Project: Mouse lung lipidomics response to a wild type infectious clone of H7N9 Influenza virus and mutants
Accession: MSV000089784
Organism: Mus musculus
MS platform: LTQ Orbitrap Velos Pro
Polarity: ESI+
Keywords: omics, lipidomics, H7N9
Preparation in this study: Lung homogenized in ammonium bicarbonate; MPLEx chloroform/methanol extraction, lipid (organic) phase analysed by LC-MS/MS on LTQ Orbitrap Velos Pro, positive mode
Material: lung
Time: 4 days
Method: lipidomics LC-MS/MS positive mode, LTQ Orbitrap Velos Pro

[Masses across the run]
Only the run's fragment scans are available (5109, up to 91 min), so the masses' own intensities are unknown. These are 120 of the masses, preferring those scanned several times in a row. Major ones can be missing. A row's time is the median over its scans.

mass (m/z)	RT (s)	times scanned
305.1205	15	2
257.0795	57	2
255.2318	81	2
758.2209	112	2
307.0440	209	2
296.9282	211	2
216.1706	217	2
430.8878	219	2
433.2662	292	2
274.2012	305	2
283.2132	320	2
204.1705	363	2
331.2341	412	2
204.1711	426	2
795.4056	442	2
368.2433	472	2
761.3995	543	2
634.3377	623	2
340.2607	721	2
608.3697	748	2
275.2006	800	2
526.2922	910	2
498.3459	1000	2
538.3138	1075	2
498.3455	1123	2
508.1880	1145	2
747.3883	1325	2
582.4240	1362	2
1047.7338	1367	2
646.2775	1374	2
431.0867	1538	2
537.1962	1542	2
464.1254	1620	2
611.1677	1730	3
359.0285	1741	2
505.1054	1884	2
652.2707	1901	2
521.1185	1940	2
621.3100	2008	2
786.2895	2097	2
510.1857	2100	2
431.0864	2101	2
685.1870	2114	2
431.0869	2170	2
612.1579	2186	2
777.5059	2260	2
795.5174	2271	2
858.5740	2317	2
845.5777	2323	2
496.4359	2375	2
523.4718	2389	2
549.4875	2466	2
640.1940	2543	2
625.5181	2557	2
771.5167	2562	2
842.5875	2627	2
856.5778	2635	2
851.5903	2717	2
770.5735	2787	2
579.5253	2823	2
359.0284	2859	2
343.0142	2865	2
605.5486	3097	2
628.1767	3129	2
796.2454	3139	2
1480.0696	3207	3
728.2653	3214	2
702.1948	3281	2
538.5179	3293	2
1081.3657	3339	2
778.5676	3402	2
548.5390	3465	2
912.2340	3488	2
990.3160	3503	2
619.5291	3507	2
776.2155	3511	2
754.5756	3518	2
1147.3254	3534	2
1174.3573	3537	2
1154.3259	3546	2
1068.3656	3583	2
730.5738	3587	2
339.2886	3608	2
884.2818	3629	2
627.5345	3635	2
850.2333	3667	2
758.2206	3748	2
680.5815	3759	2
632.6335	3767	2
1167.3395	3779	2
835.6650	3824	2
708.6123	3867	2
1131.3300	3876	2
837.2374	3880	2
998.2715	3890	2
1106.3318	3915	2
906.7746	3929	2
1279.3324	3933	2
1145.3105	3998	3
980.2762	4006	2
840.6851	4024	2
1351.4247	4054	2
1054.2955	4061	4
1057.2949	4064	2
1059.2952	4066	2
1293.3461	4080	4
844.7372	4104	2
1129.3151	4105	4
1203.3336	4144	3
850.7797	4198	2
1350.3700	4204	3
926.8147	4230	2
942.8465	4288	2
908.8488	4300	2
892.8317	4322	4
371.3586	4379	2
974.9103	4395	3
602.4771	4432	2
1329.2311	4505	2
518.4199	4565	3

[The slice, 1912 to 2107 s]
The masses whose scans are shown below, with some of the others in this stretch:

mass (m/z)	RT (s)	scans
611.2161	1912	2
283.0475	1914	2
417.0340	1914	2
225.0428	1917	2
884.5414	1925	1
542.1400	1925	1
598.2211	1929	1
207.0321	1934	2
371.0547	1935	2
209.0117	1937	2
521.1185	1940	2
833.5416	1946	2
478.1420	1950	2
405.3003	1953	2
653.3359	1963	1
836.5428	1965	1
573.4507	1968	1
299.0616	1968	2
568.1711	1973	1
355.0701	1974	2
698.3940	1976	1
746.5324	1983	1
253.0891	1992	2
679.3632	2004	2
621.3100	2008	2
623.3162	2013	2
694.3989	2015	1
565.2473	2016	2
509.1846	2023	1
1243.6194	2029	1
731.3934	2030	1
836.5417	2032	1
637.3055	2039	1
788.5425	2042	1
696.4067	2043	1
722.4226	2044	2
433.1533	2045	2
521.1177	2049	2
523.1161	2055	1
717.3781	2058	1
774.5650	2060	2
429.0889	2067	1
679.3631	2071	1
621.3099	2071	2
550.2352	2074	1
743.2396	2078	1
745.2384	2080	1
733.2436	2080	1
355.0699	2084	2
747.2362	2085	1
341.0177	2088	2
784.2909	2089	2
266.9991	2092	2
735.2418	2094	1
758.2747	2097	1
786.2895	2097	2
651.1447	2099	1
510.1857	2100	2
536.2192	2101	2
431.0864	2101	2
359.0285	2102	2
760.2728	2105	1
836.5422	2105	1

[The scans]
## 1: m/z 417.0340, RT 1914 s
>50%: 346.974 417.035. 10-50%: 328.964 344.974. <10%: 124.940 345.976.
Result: Reads as inorganic or metal-containing ion. Confidence 0.80.

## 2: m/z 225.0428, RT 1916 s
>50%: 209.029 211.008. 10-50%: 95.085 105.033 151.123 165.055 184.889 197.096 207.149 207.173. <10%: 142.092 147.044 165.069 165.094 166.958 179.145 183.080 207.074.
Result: No confident match or formula.

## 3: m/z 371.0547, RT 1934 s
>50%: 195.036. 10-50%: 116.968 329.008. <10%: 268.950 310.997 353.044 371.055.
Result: Reads as metal adduct ion. Confidence 0.78.

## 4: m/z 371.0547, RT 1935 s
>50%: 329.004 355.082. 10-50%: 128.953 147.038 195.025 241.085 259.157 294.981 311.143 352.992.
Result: Reads as metal adduct ion. This scan alone may not settle the call. Confidence 0.76.

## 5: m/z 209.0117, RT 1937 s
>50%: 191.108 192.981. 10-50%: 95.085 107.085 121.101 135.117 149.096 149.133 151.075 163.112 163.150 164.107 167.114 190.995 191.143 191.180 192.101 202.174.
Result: Unassigned.

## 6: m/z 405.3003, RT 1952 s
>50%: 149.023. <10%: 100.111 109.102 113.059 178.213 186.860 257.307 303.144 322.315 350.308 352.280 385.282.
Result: Candidate ion formulas, none certain: C25H41O4+ 0.46. By mass alone: 109.102 C8H13+.

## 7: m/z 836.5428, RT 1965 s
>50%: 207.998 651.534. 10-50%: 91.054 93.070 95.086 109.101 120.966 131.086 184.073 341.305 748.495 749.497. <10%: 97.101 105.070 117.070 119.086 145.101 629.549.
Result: Fragments are those of a phosphatidylserine. Mass fits PS 40:6, C46H78NO10P, as [M+H]+. Only the total of carbons and double bonds is known.
Peaks:
- 629.549 = C41H73O4+
- 341.305 = C21H41O3+
- 145.101 = C11H13+
- 131.086 = C10H11+
- 119.086 = C9H11+
- 117.070 = C9H9+
- 109.101 = C8H13+
- 105.070 = C8H9+
- 97.101 = C7H13+
- 95.086 = C7H11+
- 93.070 = C7H9+
- 91.054 = C7H7+

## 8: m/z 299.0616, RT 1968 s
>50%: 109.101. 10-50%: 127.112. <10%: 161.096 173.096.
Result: Candidate ion formulas, none certain: C13H16ClN2O2S+ 0.32.

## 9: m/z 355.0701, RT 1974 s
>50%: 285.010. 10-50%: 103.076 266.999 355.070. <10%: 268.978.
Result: Reads as siloxane background ion. Confidence 0.95.

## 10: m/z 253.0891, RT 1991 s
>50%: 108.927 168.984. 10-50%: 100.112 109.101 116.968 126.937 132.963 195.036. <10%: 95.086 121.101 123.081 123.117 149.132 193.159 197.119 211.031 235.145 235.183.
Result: By mass alone: 149.132 C11H17+, 123.117 C9H15+, 121.101 C9H13+, 109.101 C8H13+, 95.086 C7H11+.

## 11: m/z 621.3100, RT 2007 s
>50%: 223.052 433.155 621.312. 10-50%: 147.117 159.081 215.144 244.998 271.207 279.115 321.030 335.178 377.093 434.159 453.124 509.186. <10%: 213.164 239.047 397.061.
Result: Ion C33H51O7P2+, likely [M+H]+ of C33H50O7P2; structure open. Confidence 0.93.
Peaks:
- 621.312 = C33H51O7P2+ (precursor)
- 509.186 = C25H35O7P2+
- 453.124 = C21H27O7P2+
- 433.155 = C19H31O7P2+
- 397.061 = C17H19O7P2+
- 377.093 = C15H23O7P2+
- 335.178 = C19H28O3P+
- 321.030 = C11H15O7P2+
- 279.115 = C15H20O3P+
- 271.207 = C19H27O+
- 244.998 = C5H11O7P2+
- 239.047 = C11H12O4P+
- 223.052 = C11H12O3P+
- 215.144 = C15H19O+
- 213.164 = C16H21+
- 159.081 = C11H11O+
- 147.117 = C11H15+

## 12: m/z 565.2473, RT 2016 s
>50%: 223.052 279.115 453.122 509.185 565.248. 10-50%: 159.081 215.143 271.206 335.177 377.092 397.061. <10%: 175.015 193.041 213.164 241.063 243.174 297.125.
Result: Ion formula probably C29H43O7P2+. Confidence 0.58.
Peaks:
- 565.248 = C29H43O7P2+ (precursor)
- 509.185 = C25H35O7P2+ loss of C4H8
- 453.122 = C21H27O7P2+
- 397.061 = C17H19O7P2+
- 377.092 = C15H23O7P2+
- 335.177 = C19H28O3P+
- 297.125 = C15H22O4P+
- 279.115 = C15H20O3P+
- 271.206 = C19H27O+
- 243.174 = C17H23O+
- 241.063 = C11H14O4P+
- 223.052 = C11H12O3P+
- 215.143 = C15H19O+
- 213.164 = C16H21+
- 175.015 = C6H8O4P+
- 159.081 = C11H11O+

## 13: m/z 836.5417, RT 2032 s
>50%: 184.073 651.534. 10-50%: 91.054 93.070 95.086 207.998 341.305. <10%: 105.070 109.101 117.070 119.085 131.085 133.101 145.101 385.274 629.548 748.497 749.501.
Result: PS 40:6, C46H78NO10P, [M+H]+; phosphatidylserine by its class-specific fragments.
Peaks:
- 629.548 = C41H73O4+
- 385.274 = C25H37O3+
- 341.305 = C21H41O3+
- 145.101 = C11H13+
- 133.101 = C10H13+
- 131.085 = C10H11+
- 119.085 = C9H11+
- 117.070 = C9H9+
- 109.101 = C8H13+
- 105.070 = C8H9+
- 95.086 = C7H11+
- 93.070 = C7H9+
- 91.054 = C7H7+

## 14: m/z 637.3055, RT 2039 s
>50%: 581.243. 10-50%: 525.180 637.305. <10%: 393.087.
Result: Candidate ion formulas, none certain: C29H49O15+ 0.89. Top candidate: [M+H]+ of C29H48O15. Under C29H49O15+: fragments: 581.243 C25H41O15+, 525.180 C21H33O15+, 393.087 C11H21O15+. Mass differences fit C4H8 to 581.243.

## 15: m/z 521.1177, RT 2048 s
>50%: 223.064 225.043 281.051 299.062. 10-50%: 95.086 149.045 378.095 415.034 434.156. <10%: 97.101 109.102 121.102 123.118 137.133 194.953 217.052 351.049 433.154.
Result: By mass alone: 137.133 C10H17+, 121.102 C9H13+, 109.102 C8H13+, 97.101 C7H13+, 95.086 C7H11+.

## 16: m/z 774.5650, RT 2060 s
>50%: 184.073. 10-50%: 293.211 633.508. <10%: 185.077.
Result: Ion C42H81NO9P+, likely [M+H]+ of C42H80NO9P; structure open. Confidence 0.84.
Peaks:
- 633.508 = C39H69O6+
- 293.211 = C18H29O3+
- 184.073 = C5H15NO4P+

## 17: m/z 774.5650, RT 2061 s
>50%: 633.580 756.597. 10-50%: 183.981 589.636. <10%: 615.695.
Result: Ion formula probably C42H81NO9P+. This scan alone may not settle the call. Some main peaks are unassigned, so the spectrum may be mixed.

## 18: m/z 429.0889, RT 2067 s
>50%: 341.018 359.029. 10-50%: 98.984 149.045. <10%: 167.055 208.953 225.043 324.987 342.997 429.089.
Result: Reads as siloxane background ion. Confidence 0.95.

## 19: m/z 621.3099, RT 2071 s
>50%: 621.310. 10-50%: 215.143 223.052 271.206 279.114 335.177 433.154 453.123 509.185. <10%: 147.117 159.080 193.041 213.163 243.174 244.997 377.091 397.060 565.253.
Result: Ion C33H51O7P2+, likely [M+H]+ of C33H50O7P2; structure open. Confidence 0.96. Class: Benzene and substituted derivatives.
Peaks:
- 621.310 = C33H51O7P2+ (precursor)
- 509.185 = C25H35O7P2+
- 453.123 = C21H27O7P2+
- 433.154 = C19H31O7P2+
- 397.060 = C17H19O7P2+
- 377.091 = C15H23O7P2+
- 335.177 = C19H28O3P+
- 279.114 = C15H20O3P+
- 271.206 = C19H27O+
- 244.997 = C5H11O7P2+
- 243.174 = C17H23O+
- 223.052 = C11H12O3P+
- 215.143 = C15H19O+
- 213.163 = C16H21+
- 159.080 = C11H11O+
- 147.117 = C11H15+

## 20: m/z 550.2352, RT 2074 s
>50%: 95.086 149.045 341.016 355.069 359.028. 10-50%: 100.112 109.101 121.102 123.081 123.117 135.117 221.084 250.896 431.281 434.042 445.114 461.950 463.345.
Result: Reads as siloxane background ion. This scan alone may not settle the call. Confidence 0.93.

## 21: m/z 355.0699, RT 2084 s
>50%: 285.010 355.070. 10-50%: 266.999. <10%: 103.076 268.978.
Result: Reads as siloxane background ion. Confidence 0.95.

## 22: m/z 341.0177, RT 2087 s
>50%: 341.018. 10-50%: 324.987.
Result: Candidate ion formulas, none certain: C14H14ClN2O2S2+ 0.37.

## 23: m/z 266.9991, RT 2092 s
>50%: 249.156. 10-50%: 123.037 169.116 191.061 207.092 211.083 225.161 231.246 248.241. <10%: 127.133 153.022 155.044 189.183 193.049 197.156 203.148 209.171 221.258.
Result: Reads as inorganic or metal-containing ion. This scan alone may not settle the call. Confidence 0.78.

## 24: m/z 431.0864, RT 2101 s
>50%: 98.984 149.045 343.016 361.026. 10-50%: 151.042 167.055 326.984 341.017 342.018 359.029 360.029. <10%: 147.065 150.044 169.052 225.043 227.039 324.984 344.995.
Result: Reads as metal adduct ion. Confidence 0.54.

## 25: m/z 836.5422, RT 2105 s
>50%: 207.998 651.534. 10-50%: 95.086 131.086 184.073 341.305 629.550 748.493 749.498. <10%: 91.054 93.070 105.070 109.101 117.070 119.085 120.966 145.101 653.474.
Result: [M+H]+ of PS 40:6, C46H78NO10P (rule-based lipid annotation).
Peaks:
- 748.493 = C42H71NO8P+ loss of C4H8O2
- 653.474 = C34H70O9P+
- 629.550 = C41H73O4+
- 341.305 = C21H41O3+
- 145.101 = C11H13+
- 131.086 = C10H11+
- 119.085 = C9H11+
- 117.070 = C9H9+
- 109.101 = C8H13+
- 105.070 = C8H9+
- 95.086 = C7H11+
- 93.070 = C7H9+
- 91.054 = C7H7+

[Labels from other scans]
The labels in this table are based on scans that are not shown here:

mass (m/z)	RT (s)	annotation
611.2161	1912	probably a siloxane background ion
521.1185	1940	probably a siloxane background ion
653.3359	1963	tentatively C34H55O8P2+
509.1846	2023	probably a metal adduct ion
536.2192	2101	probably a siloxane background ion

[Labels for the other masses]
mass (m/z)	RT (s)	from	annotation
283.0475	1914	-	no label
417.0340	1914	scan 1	probably an inorganic or metal-containing ion
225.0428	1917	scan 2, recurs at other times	no label (perhaps background, or a peak's tail)
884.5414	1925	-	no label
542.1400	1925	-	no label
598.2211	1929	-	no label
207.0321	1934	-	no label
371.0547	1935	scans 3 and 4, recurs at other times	probably a metal adduct ion (perhaps background, or a peak's tail)
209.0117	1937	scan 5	no label
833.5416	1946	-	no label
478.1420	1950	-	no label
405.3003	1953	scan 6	no label
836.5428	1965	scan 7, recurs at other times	PS 40:6, C46H78NO10P [M+H]+ (perhaps background, or a peak's tail)
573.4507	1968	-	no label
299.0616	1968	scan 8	no label
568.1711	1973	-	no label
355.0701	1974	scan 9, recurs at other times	probably a siloxane background ion (perhaps background, or a peak's tail)
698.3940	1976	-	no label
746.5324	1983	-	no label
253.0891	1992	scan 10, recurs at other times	no label (perhaps background, or a peak's tail)
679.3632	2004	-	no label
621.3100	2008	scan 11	probably C33H50O7P2 [M+H]+
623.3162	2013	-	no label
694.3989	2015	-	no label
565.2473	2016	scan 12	tentatively C29H43O7P2+
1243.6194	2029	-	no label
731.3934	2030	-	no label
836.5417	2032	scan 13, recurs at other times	PS 40:6, C46H78NO10P [M+H]+ (perhaps background, or a peak's tail)
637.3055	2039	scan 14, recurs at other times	no label (perhaps background, or a peak's tail)
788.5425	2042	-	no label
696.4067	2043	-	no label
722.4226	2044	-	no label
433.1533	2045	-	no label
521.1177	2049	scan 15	no label
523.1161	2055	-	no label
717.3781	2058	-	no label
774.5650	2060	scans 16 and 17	probably C42H80NO9P [M+H]+
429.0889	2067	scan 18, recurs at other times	probably a siloxane background ion (perhaps background, or a peak's tail)
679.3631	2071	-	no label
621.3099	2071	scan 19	probably C33H50O7P2 [M+H]+
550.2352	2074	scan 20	probably a siloxane background ion
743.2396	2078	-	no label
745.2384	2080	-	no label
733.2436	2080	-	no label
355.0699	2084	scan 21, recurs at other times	probably a siloxane background ion (perhaps background, or a peak's tail)
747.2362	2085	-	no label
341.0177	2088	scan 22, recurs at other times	no label (perhaps background, or a peak's tail)
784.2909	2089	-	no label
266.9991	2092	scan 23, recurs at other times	probably an inorganic or metal-containing ion (perhaps background, or a peak's tail)
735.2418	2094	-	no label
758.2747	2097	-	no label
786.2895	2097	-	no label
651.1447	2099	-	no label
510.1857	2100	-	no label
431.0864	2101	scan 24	probably a metal adduct ion
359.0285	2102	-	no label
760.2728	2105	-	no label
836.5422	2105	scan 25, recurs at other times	PS 40:6, C46H78NO10P [M+H]+ (perhaps background, or a peak's tail)